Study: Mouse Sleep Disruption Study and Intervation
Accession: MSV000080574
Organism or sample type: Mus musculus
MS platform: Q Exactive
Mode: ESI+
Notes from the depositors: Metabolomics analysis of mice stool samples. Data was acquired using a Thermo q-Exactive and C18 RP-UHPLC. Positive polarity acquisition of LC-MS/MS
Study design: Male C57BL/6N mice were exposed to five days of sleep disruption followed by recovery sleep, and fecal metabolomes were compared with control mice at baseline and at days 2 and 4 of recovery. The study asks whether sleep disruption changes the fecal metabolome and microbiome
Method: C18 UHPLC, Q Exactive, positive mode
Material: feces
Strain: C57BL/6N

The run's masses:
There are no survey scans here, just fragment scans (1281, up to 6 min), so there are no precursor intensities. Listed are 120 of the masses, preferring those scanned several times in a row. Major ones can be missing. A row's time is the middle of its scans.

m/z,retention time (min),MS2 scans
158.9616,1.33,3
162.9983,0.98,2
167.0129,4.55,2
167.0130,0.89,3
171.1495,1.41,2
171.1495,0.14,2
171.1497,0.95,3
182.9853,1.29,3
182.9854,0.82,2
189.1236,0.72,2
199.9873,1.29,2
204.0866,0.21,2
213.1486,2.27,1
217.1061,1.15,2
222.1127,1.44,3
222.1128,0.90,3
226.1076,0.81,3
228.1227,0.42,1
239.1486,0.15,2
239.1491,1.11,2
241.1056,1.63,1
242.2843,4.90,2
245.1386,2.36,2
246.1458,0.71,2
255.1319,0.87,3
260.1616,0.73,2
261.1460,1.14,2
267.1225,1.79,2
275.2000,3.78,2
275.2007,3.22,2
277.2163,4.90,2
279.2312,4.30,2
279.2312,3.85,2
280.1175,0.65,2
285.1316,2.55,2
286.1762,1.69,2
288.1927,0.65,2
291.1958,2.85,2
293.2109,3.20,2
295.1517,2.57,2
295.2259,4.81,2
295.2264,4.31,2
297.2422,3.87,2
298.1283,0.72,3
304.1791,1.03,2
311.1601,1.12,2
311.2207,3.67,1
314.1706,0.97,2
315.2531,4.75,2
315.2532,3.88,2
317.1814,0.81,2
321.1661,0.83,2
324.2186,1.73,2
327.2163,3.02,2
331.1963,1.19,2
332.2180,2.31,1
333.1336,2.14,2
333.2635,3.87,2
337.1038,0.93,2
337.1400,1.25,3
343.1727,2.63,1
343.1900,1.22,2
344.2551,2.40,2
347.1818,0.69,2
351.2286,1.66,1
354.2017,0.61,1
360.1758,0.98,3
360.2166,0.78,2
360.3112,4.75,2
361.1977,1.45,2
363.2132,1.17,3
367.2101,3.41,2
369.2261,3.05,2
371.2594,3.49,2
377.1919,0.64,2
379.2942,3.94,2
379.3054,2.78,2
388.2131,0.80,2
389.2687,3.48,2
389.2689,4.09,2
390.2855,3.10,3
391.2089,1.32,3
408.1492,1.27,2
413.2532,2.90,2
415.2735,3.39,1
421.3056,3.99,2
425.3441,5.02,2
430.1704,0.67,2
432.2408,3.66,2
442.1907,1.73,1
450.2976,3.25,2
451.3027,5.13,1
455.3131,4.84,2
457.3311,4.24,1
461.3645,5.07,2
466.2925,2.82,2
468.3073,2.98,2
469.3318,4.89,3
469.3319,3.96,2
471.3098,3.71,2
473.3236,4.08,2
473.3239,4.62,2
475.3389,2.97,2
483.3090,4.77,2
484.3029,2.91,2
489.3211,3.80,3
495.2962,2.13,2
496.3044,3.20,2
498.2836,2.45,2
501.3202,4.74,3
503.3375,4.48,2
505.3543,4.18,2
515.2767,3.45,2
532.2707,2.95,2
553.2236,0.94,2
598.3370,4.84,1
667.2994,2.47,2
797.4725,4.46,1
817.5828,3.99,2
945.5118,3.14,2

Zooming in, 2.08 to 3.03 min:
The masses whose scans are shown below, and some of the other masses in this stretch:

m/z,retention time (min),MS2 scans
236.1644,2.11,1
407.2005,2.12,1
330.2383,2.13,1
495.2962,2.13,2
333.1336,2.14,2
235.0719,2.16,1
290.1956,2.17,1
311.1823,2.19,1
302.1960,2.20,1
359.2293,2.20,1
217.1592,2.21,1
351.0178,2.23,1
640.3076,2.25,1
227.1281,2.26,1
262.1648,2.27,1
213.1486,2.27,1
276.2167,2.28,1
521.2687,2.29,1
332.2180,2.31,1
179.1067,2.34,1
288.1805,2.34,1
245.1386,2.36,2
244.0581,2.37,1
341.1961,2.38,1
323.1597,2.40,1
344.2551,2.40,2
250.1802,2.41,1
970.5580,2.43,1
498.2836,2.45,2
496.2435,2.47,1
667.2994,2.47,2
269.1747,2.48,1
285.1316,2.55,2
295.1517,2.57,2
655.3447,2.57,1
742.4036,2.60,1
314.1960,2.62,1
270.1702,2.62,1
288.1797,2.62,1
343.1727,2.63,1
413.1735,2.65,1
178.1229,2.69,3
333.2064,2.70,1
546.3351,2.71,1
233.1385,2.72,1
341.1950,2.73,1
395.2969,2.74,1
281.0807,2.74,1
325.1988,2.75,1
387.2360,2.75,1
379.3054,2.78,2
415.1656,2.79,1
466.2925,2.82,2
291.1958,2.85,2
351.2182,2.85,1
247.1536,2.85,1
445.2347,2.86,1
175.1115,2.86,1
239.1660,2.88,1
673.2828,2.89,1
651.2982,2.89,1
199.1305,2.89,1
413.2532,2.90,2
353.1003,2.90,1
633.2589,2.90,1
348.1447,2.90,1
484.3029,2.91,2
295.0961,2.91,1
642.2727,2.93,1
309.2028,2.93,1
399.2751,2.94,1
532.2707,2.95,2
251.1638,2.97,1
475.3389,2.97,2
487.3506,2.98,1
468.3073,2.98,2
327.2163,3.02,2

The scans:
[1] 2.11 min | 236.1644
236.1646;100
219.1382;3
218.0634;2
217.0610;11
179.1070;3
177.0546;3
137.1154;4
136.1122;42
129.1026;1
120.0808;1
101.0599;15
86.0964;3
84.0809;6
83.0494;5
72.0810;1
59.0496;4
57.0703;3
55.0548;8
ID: Composition C14H22NO2+; not identified further. Estimated probability 1.00.
Peak assignments:
  55.0548 = C4H7+
  57.0703 = C4H9+
  59.0496 = C3H7O+
  83.0494 = C5H7O+
  84.0809 = C5H10N+
  86.0964 = C5H12N+
  101.0599 = C5H9O2+
  136.1122 = C9H14N+
  179.1070 = C11H15O2+
  219.1382 = C14H19O2+
  236.1646 = C14H22NO2+ (precursor)

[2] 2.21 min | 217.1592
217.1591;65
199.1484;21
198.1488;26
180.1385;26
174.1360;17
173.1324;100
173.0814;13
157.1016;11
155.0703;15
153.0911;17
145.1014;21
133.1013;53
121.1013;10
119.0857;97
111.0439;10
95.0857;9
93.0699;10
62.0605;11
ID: Composition C15H21O+; not identified further. Estimated probability 0.94.
Peak assignments:
  93.0699 = C7H9+
  95.0857 = C7H11+
  119.0857 = C9H11+
  121.1013 = C9H13+
  133.1013 = C10H13+
  145.1014 = C11H13+
  157.1016 = C12H13+
  173.1324 = C13H17+
  199.1484 = C15H19+
  217.1591 = C15H21O+ (precursor)

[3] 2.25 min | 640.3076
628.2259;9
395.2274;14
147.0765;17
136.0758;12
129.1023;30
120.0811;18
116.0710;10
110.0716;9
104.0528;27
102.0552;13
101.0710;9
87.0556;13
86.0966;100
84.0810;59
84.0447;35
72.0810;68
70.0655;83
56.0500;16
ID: By mass alone: 147.0765 C5H11N2O3+, 120.0811 C8H10N+, 116.0710 C5H10NO2+, 102.0552 C4H8NO2+, 101.0710 C4H9N2O+, 87.0556 C3H7N2O+, 86.0966 C5H12N+, 84.0810 C5H10N+, 84.0447 C4H6NO+, 72.0810 C4H10N+, 70.0655 C4H8N+, 56.0500 C3H6N+. Often a marker: 120.0811 (phenylalanine immonium), 86.0966 (leucine or isoleucine immonium), 84.0810 (lysine or pipecolate immonium); isomers are possible.

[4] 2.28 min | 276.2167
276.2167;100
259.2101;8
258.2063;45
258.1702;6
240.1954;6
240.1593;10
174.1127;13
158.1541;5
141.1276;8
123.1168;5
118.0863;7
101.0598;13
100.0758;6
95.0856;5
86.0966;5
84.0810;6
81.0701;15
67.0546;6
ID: Ion C14H30NO4+, likely [M+H]+ of C14H29NO4; structure open. Estimated probability 0.92.
Peak assignments:
  67.0546 = C5H7+
  81.0701 = C6H9+
  84.0810 = C5H10N+
  86.0966 = C5H12N+
  95.0856 = C7H11+
  100.0758 = C5H10NO+
  101.0598 = C5H9O2+
  118.0863 = C5H12NO2+
  123.1168 = C9H15+
  141.1276 = C9H17O+
  158.1541 = C9H20NO+
  174.1127 = C8H16NO3+
  240.1954 = C14H26NO2+
  258.2063 = C14H28NO3+
  276.2167 = C14H30NO4+ (precursor)

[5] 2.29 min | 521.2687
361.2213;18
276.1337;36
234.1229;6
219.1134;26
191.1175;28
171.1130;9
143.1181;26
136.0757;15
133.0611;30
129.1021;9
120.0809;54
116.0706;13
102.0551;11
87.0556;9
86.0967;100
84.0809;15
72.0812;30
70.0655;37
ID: Ion C24H37N6O7+, likely [M+H]+ of C24H36N6O7; structure open. Estimated probability 0.97.
Structure candidates for C24H36N6O7 [M+H]+, most likely first:
  CCC(C)C(NC(=O)CNC(=O)C(Cc1ccccc1)NC(=O)C(C)N)C(=O)NC(CC(N)=O)C(=O)O 0.45
  none of these 0.55
Peak assignments:
  70.0655 = C4H8N+
  72.0812 = C4H10N+
  84.0809 = C5H10N+
  86.0967 = C5H12N+
  87.0556 = C3H7N2O+
  102.0551 = C4H8NO2+
  116.0706 = C5H10NO2+
  120.0809 = C8H10N+
  129.1021 = C6H13N2O+
  133.0611 = C4H9N2O3+
  136.0757 = C8H10NO+
  143.1181 = C7H15N2O+
  171.1130 = C8H15N2O2+
  191.1175 = C11H15N2O+
  219.1134 = C12H15N2O2+
  276.1337 = C14H18N3O3+

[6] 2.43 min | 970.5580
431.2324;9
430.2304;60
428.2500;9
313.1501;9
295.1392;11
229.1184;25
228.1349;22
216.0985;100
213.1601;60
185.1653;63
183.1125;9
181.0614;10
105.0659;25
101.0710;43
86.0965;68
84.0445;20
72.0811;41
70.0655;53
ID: Best ion formula, uncertain: C43H76N11O14+. Estimated probability 0.53.
Peak assignments:
  70.0655 = C4H8N+
  72.0811 = C4H10N+
  84.0445 = C4H6NO+
  86.0965 = C5H12N+
  101.0710 = C4H9N2O+
  105.0659 = C3H9N2O2+
  181.0614 = C8H9N2O3+
  183.1125 = C9H15N2O2+
  185.1653 = C10H21N2O+
  213.1601 = C11H21N2O2+
  228.1349 = C10H18N3O3+
  229.1184 = C10H17N2O4+

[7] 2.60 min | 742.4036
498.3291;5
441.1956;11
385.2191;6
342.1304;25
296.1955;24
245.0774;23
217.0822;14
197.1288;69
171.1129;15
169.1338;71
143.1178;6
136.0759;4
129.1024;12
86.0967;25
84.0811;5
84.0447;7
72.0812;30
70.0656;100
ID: Ion C33H56N7O12+, likely [M+H]+ of C33H55N7O12; structure open. Estimated probability 0.99.
Peak assignments:
  70.0656 = C4H8N+
  72.0812 = C4H10N+
  84.0447 = C4H6NO+
  84.0811 = C5H10N+
  86.0967 = C5H12N+
  129.1024 = C6H13N2O+
  136.0759 = C8H10NO+
  143.1178 = C7H15N2O+
  169.1338 = C9H17N2O+
  171.1129 = C8H15N2O2+
  197.1288 = C10H17N2O2+

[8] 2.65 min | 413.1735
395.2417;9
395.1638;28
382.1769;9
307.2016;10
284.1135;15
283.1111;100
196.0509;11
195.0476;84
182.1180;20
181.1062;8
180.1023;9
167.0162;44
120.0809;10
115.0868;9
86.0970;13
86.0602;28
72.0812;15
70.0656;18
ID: Ion C19H29N2O6S+, likely [M+H]+ of C19H28N2O6S; structure open. Estimated probability 0.89.
Peak assignments:
  70.0656 = C4H8N+
  72.0812 = C4H10N+
  86.0602 = C4H8NO+
  86.0970 = C5H12N+
  115.0868 = C5H11N2O+
  120.0809 = C8H10N+
  167.0162 = C8H7O2S+
  180.1023 = C10H14NO2+
  181.1062 = C7H17O5+
  182.1180 = C10H16NO2+
  195.0476 = C10H11O2S+
  283.1111 = C13H19N2O3S+
  307.2016 = C17H27N2O3+
  395.1638 = C19H27N2O5S+

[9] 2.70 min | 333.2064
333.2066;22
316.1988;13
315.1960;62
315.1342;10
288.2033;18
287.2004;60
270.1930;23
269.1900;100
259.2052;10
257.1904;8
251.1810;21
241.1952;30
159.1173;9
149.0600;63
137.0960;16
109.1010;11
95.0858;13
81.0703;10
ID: Composition C20H29O4+; not identified further. Estimated probability 1.00.
Peak assignments:
  81.0703 = C6H9+
  95.0858 = C7H11+
  109.1010 = C8H13+
  137.0960 = C9H13O+
  149.0600 = C9H9O2+
  159.1173 = C12H15+
  241.1952 = C18H25+
  251.1810 = C19H23+
  257.1904 = C18H25O+
  259.2052 = C18H27O+
  269.1900 = C19H25O+
  287.2004 = C19H27O2+
  315.1960 = C20H27O3+
  333.2066 = C20H29O4+ (precursor)

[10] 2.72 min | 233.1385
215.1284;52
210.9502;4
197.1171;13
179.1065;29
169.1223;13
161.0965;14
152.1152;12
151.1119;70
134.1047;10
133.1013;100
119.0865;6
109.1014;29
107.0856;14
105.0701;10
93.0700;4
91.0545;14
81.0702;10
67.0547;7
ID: Ion C11H21O5+, likely [M+H]+ of C11H20O5; structure open. Estimated probability 0.98.
Structure candidates for C11H20O5 [M+H]+, most likely first:
  3-hydroxyundecanedioic acid, O=C(O)CCCCCCCC(O)CC(=O)O 0.45
  none of these 0.55
Peak assignments:
  67.0547 = C5H7+
  81.0702 = C6H9+
  91.0545 = C7H7+
  93.0700 = C7H9+
  105.0701 = C8H9+
  107.0856 = C8H11+
  109.1014 = C8H13+
  119.0865 = C9H11+
  133.1013 = C10H13+
  151.1119 = C10H15O+
  161.0965 = C11H13O+
  169.1223 = C10H17O2+
  179.1065 = C11H15O2+
  197.1171 = C11H17O3+
  215.1284 = C11H19O4+

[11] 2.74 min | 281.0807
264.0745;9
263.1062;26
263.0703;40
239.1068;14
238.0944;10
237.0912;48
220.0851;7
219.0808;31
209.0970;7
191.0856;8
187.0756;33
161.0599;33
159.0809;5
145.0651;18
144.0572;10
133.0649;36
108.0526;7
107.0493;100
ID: Composition C17H13O4+; not identified further. Estimated probability 1.00.
Peak assignments:
  107.0493 = C7H7O+
  133.0649 = C9H9O+
  145.0651 = C10H9O+
  161.0599 = C10H9O2+
  191.0856 = C15H11+
  209.0970 = C15H13O+
  219.0808 = C16H11O+
  237.0912 = C16H13O2+
  263.0703 = C17H11O3+

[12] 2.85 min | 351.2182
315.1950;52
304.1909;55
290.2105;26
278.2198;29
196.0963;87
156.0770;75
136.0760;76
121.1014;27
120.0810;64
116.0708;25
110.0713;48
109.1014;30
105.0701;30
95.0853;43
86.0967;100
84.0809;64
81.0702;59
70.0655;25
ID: By mass alone: 121.1014 C9H13+, 120.0810 C8H10N+, 116.0708 C5H10NO2+, 109.1014 C8H13+, 105.0701 C8H9+, 95.0853 C7H11+, 86.0967 C5H12N+, 84.0809 C5H10N+, 81.0702 C6H9+, 70.0655 C4H8N+. Often a marker: 120.0810 (phenylalanine immonium), 86.0967 (leucine or isoleucine immonium), 84.0809 (lysine or pipecolate immonium); isomers are possible.

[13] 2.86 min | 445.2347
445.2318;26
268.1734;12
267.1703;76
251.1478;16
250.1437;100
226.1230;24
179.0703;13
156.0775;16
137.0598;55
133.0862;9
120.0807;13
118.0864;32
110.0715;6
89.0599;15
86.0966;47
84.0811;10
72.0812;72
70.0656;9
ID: [M+H]+ of C24H32N2O6; best candidate, uncertain: JBIR-94, COc1cc(CCC(=O)NCCCCNC(=O)CCc2ccc(O)c(OC)c2)ccc1O. Estimated probability 0.65.
Structure candidates for C24H32N2O6 [M+H]+, most likely first:
  JBIR-94, COc1cc(CCC(=O)NCCCCNC(=O)CCc2ccc(O)c(OC)c2)ccc1O 0.65
  none of these 0.35
Peak assignments:
  70.0656 = C4H8N+
  72.0812 = C4H10N+
  84.0811 = C5H10N+
  86.0966 = C5H12N+
  118.0864 = C5H12NO2+
  120.0807 = C8H10N+
  137.0598 = C8H9O2+
  179.0703 = C10H11O3+
  226.1230 = C15H16NO+
  250.1437 = C14H20NO3+
  267.1703 = C14H23N2O3+
  445.2318 = C24H33N2O6+ (precursor)

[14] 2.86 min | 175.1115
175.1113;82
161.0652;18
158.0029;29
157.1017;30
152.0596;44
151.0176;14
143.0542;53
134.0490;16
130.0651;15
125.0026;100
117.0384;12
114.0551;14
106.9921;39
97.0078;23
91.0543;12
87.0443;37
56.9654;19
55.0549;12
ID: Composition C12H15O+; not identified further. Another ion of the same compound would help confirm this. Some main peaks are unassigned, so the spectrum may be mixed.

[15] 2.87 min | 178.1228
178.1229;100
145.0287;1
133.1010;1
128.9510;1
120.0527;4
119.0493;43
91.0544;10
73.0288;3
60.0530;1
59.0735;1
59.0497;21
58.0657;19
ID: [M]+ of C11H16NO; a weak lead is trimethyl(phenacyl)azanium, C[N+](C)(C)CC(=O)c1ccccc1 or something close to it. Estimated probability 0.51.
Structure candidates for C11H16NO [M]+, most likely first:
  trimethyl(phenacyl)azanium, C[N+](C)(C)CC(=O)c1ccccc1 0.43
  none of these 0.57
Peak assignments:
  58.0657 = C3H8N+
  59.0497 = C3H7O+
  91.0544 = C7H7+
  119.0493 = C8H7O+
  178.1229 = C11H16NO+ (precursor)

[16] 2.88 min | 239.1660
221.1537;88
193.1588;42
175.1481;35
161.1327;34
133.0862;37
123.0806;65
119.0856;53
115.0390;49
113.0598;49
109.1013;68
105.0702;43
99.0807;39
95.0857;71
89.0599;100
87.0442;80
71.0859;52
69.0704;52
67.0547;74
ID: By mass alone: 161.1327 C12H17+, 119.0856 C9H11+, 115.0390 C5H7O3+, 109.1013 C8H13+, 105.0702 C8H9+, 95.0857 C7H11+, 89.0599 C4H9O2+, 87.0442 C4H7O2+, 71.0859 C5H11+, 69.0704 C5H9+, 67.0547 C5H7+. Often a marker: 89.0599 (polyethylene glycol unit); isomers are possible.

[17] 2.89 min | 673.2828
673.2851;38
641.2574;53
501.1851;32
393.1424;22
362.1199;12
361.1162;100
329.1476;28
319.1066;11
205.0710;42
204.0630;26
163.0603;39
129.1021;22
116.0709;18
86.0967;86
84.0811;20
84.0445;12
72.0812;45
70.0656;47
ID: Ion C34H42N4NaO9+, likely [M+Na]+ of C34H42N4O9; structure open. Estimated probability 0.74.
Peak assignments:
  70.0656 = C4H8N+
  72.0812 = C4H10N+
  84.0445 = C4H6NO+
  84.0811 = C5H10N+
  86.0967 = C5H12N+
  116.0709 = C5H10NO2+
  129.1021 = C6H13N2O+
  163.0603 = C6H11O5+
  204.0630 = C9H11NNaO3+
  641.2574 = C33H38N4NaO8+
  673.2851 = C34H42N4NaO9+ (precursor)

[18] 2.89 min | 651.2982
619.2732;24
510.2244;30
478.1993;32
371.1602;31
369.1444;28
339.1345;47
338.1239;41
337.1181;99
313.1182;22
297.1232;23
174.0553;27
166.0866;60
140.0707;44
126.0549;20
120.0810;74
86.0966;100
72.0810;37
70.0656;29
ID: Elutes with scan 17, and together they fit one molecule, C34H42N4O9, as [M+Na]+ there and [M+H]+ here. Going by this scan only: Precursor loses CH4O to 619.2732. By mass alone: 120.0810 C8H10N+, 86.0966 C5H12N+, 72.0810 C4H10N+, 70.0656 C4H8N+. Often a marker: 120.0810 (phenylalanine immonium), 86.0966 (leucine or isoleucine immonium), 70.0656 (proline immonium); isomers are possible.

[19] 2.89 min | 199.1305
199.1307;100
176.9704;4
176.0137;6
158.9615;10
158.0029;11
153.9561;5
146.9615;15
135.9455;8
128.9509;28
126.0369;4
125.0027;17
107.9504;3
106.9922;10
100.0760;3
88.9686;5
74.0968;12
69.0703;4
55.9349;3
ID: Best ion formula, uncertain: C9H20NaO3+. Another ion of the same compound would help confirm this.

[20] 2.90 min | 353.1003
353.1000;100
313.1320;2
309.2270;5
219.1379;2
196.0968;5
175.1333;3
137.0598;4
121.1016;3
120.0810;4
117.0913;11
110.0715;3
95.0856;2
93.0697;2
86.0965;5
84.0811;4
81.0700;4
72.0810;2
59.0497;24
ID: By mass alone: 121.1016 C9H13+, 120.0810 C8H10N+, 117.0913 C6H13O2+, 95.0856 C7H11+, 93.0697 C7H9+, 86.0965 C5H12N+, 84.0811 C5H10N+, 81.0700 C6H9+, 72.0810 C4H10N+, 59.0497 C3H7O+. Often a marker: 120.0810 (phenylalanine immonium), 86.0965 (leucine or isoleucine immonium); isomers are possible.

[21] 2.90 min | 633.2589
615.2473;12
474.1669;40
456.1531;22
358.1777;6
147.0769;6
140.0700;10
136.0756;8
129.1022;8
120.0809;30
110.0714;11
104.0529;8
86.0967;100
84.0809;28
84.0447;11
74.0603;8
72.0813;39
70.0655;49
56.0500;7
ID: Ion C33H37N4O9+, likely [M+H]+ of C33H36N4O9; structure open. A better scan would help confirm this. Estimated probability 0.71.
Peak assignments:
  56.0500 = C3H6N+
  70.0655 = C4H8N+
  72.0813 = C4H10N+
  74.0603 = C3H8NO+
  84.0447 = C4H6NO+
  84.0809 = C5H10N+
  86.0967 = C5H12N+
  110.0714 = C5H8N3+
  120.0809 = C8H10N+
  129.1022 = C6H13N2O+
  136.0756 = C8H10NO+
  140.0700 = C7H10NO2+
  147.0769 = C5H11N2O3+
  358.1777 = C19H24N3O4+
  474.1669 = C26H24N3O6+
  615.2473 = C33H35N4O8+

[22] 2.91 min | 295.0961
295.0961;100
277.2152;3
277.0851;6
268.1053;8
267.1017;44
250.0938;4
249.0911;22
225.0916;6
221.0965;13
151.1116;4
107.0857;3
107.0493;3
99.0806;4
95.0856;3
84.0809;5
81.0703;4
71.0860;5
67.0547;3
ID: Precursor loses H2O to 277.0851, CO to 267.1017, CH2O2 to 249.0911, C2H2O3 to 221.0965. By mass alone: 107.0857 C8H11+, 95.0856 C7H11+, 84.0809 C5H10N+, 81.0703 C6H9+, 71.0860 C5H11+, 67.0547 C5H7+. Tentative formulas, best first: C10H19N2O6S+, score 0.19; C13H16ClN4O2+, score 0.16.

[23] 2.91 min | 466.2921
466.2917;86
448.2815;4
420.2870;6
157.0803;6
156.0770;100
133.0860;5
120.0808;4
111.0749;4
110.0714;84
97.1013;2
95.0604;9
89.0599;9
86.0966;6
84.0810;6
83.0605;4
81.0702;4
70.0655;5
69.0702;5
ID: Best ion formula, uncertain: C24H40N3O6+. Estimated probability 0.64.
Peak assignments:
  69.0702 = C5H9+
  70.0655 = C4H8N+
  83.0605 = C4H7N2+
  84.0810 = C5H10N+
  86.0966 = C5H12N+
  95.0604 = C5H7N2+
  110.0714 = C5H8N3+
  120.0808 = C8H10N+
  156.0770 = C6H10N3O2+
  420.2870 = C23H38N3O4+
  466.2917 = C24H40N3O6+ (precursor)

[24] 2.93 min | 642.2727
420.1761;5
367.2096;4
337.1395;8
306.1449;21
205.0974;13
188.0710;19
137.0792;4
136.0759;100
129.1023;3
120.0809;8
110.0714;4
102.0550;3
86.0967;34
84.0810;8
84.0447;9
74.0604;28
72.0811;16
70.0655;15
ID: Ion C31H40N5O10+, likely [M+H]+ of C31H39N5O10; structure open. Estimated probability 0.82.
Structure candidates for C31H39N5O10 [M+H]+, most likely first:
  CC(O)C(=O)NC(C(=O)NC(Cc1ccc(O)cc1)C(=O)NC(C(=O)NC(Cc1c[nH]c2ccccc12)C(=O)O)C(C)O)C(C)O (in silico) 0.10
  none of these 0.90
Peak assignments:
  70.0655 = C4H8N+
  72.0811 = C4H10N+
  74.0604 = C3H8NO+
  84.0447 = C4H6NO+
  84.0810 = C5H10N+
  86.0967 = C5H12N+
  120.0809 = C8H10N+
  136.0759 = C8H10NO+
  188.0710 = C11H10NO2+
  205.0974 = C11H13N2O2+
  306.1449 = C15H20N3O4+
  337.1395 = C16H21N2O6+
  420.1761 = C20H26N3O7+

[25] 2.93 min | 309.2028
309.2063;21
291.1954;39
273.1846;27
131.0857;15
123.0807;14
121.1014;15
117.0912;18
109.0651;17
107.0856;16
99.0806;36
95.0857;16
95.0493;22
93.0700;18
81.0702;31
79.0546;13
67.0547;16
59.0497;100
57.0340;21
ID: By mass alone: 107.0856 C8H11+, 95.0857 C7H11+, 93.0700 C7H9+, 81.0702 C6H9+, 79.0546 C6H7+, 67.0547 C5H7+, 59.0497 C3H7O+, 57.0340 C3H5O+.

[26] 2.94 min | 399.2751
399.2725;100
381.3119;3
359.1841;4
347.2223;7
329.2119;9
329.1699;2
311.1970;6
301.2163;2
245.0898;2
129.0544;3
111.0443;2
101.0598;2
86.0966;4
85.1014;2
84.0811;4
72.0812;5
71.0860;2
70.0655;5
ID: By mass alone: 86.0966 C5H12N+, 85.1014 C6H13+, 84.0811 C5H10N+, 72.0812 C4H10N+, 71.0860 C5H11+, 70.0655 C4H8N+. Often a marker: 86.0966 (leucine or isoleucine immonium), 84.0811 (lysine or pipecolate immonium), 70.0655 (proline immonium); isomers are possible.

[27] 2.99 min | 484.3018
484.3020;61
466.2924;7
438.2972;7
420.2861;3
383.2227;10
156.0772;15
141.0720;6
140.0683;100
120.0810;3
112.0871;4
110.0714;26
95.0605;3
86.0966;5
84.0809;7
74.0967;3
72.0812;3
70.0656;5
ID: Best ion formula, uncertain: C24H42N3O7+. A better scan would help confirm this.

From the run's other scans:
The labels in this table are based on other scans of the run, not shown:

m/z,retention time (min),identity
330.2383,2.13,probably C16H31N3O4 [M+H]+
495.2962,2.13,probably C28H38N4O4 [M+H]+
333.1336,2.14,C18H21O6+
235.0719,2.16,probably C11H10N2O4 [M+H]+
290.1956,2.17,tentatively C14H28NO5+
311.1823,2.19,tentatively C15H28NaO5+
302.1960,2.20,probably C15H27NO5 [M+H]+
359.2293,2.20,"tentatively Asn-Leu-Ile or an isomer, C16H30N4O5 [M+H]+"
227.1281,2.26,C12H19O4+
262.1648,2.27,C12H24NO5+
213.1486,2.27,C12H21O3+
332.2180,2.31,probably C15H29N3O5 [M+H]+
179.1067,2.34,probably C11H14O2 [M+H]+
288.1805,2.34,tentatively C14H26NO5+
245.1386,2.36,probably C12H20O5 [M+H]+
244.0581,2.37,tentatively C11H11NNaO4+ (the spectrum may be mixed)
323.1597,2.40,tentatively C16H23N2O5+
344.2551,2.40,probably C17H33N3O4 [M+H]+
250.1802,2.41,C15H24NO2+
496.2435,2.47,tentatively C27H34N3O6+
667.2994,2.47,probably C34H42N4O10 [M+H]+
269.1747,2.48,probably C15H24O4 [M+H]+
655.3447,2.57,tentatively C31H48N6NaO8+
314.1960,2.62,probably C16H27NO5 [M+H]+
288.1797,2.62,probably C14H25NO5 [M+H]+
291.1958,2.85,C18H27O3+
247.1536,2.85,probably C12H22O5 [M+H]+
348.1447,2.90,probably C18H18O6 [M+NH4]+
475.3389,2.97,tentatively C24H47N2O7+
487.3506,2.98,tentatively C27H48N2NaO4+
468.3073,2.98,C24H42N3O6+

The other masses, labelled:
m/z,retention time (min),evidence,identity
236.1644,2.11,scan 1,C14H22NO2+
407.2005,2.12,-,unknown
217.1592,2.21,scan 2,C15H21O+
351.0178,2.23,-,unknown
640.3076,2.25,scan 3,unknown
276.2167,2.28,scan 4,probably C14H29NO4 [M+H]+
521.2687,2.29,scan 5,probably C24H36N6O7 [M+H]+
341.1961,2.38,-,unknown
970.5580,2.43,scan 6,tentatively C43H76N11O14+
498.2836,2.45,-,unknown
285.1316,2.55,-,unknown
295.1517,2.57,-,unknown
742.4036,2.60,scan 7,probably C33H55N7O12 [M+H]+
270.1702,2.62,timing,probably [M+H-H2O]+ of the molecule that gives 288.1797 (C14H25NO5)
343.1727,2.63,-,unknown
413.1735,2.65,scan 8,probably C19H28N2O6S [M+H]+
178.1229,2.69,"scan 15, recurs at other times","tentatively trimethyl(phenacyl)azanium or an isomer, C11H16NO [M]+ (perhaps background, or a peak's tail)"
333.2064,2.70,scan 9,C20H29O4+
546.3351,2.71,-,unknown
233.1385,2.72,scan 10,probably C11H20O5 [M+H]+
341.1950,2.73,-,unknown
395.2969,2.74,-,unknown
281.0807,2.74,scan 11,C17H13O4+
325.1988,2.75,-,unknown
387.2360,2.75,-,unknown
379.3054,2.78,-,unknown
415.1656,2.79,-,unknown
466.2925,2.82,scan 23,tentatively C24H40N3O6+
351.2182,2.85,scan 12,unknown
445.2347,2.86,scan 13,"tentatively JBIR-94, C24H32N2O6 [M+H]+"
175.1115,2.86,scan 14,probably C12H15O+ (the spectrum may be mixed)
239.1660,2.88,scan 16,unknown
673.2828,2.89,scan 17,probably C34H42N4O9 [M+Na]+
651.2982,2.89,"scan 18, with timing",probably [M+H]+ of the molecule that gives 673.2828 (C34H42N4O9)
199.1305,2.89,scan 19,tentatively C9H20NaO3+
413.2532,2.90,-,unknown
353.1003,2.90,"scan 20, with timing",probably [M+Na]+ of the molecule that gives 348.1447 (C18H18O6)
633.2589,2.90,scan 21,probably C33H36N4O9 [M+H]+
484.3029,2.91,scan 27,tentatively C24H42N3O7+
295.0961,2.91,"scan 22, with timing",probably [M+H-2H2O]+ of the molecule that gives 348.1447 (C18H18O6)
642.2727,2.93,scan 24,probably C31H39N5O10 [M+H]+
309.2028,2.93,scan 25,unknown
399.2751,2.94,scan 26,unknown
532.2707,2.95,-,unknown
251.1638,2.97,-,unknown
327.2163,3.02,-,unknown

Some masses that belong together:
- At 2.62 min, 2 masses probably come from one molecule, C14H25NO5: 288.1797 [M+H]+ and 270.1702 [M+H-H2O]+.
- At 2.89 min, 2 masses probably come from one molecule, C34H42N4O9: 673.2828 [M+Na]+ and 651.2982 [M+H]+.
- At 2.90 min, 3 masses probably come from one molecule, C18H18O6: 348.1447 [M+NH4]+, 353.1003 [M+Na]+ and 295.0961 [M+H-2H2O]+.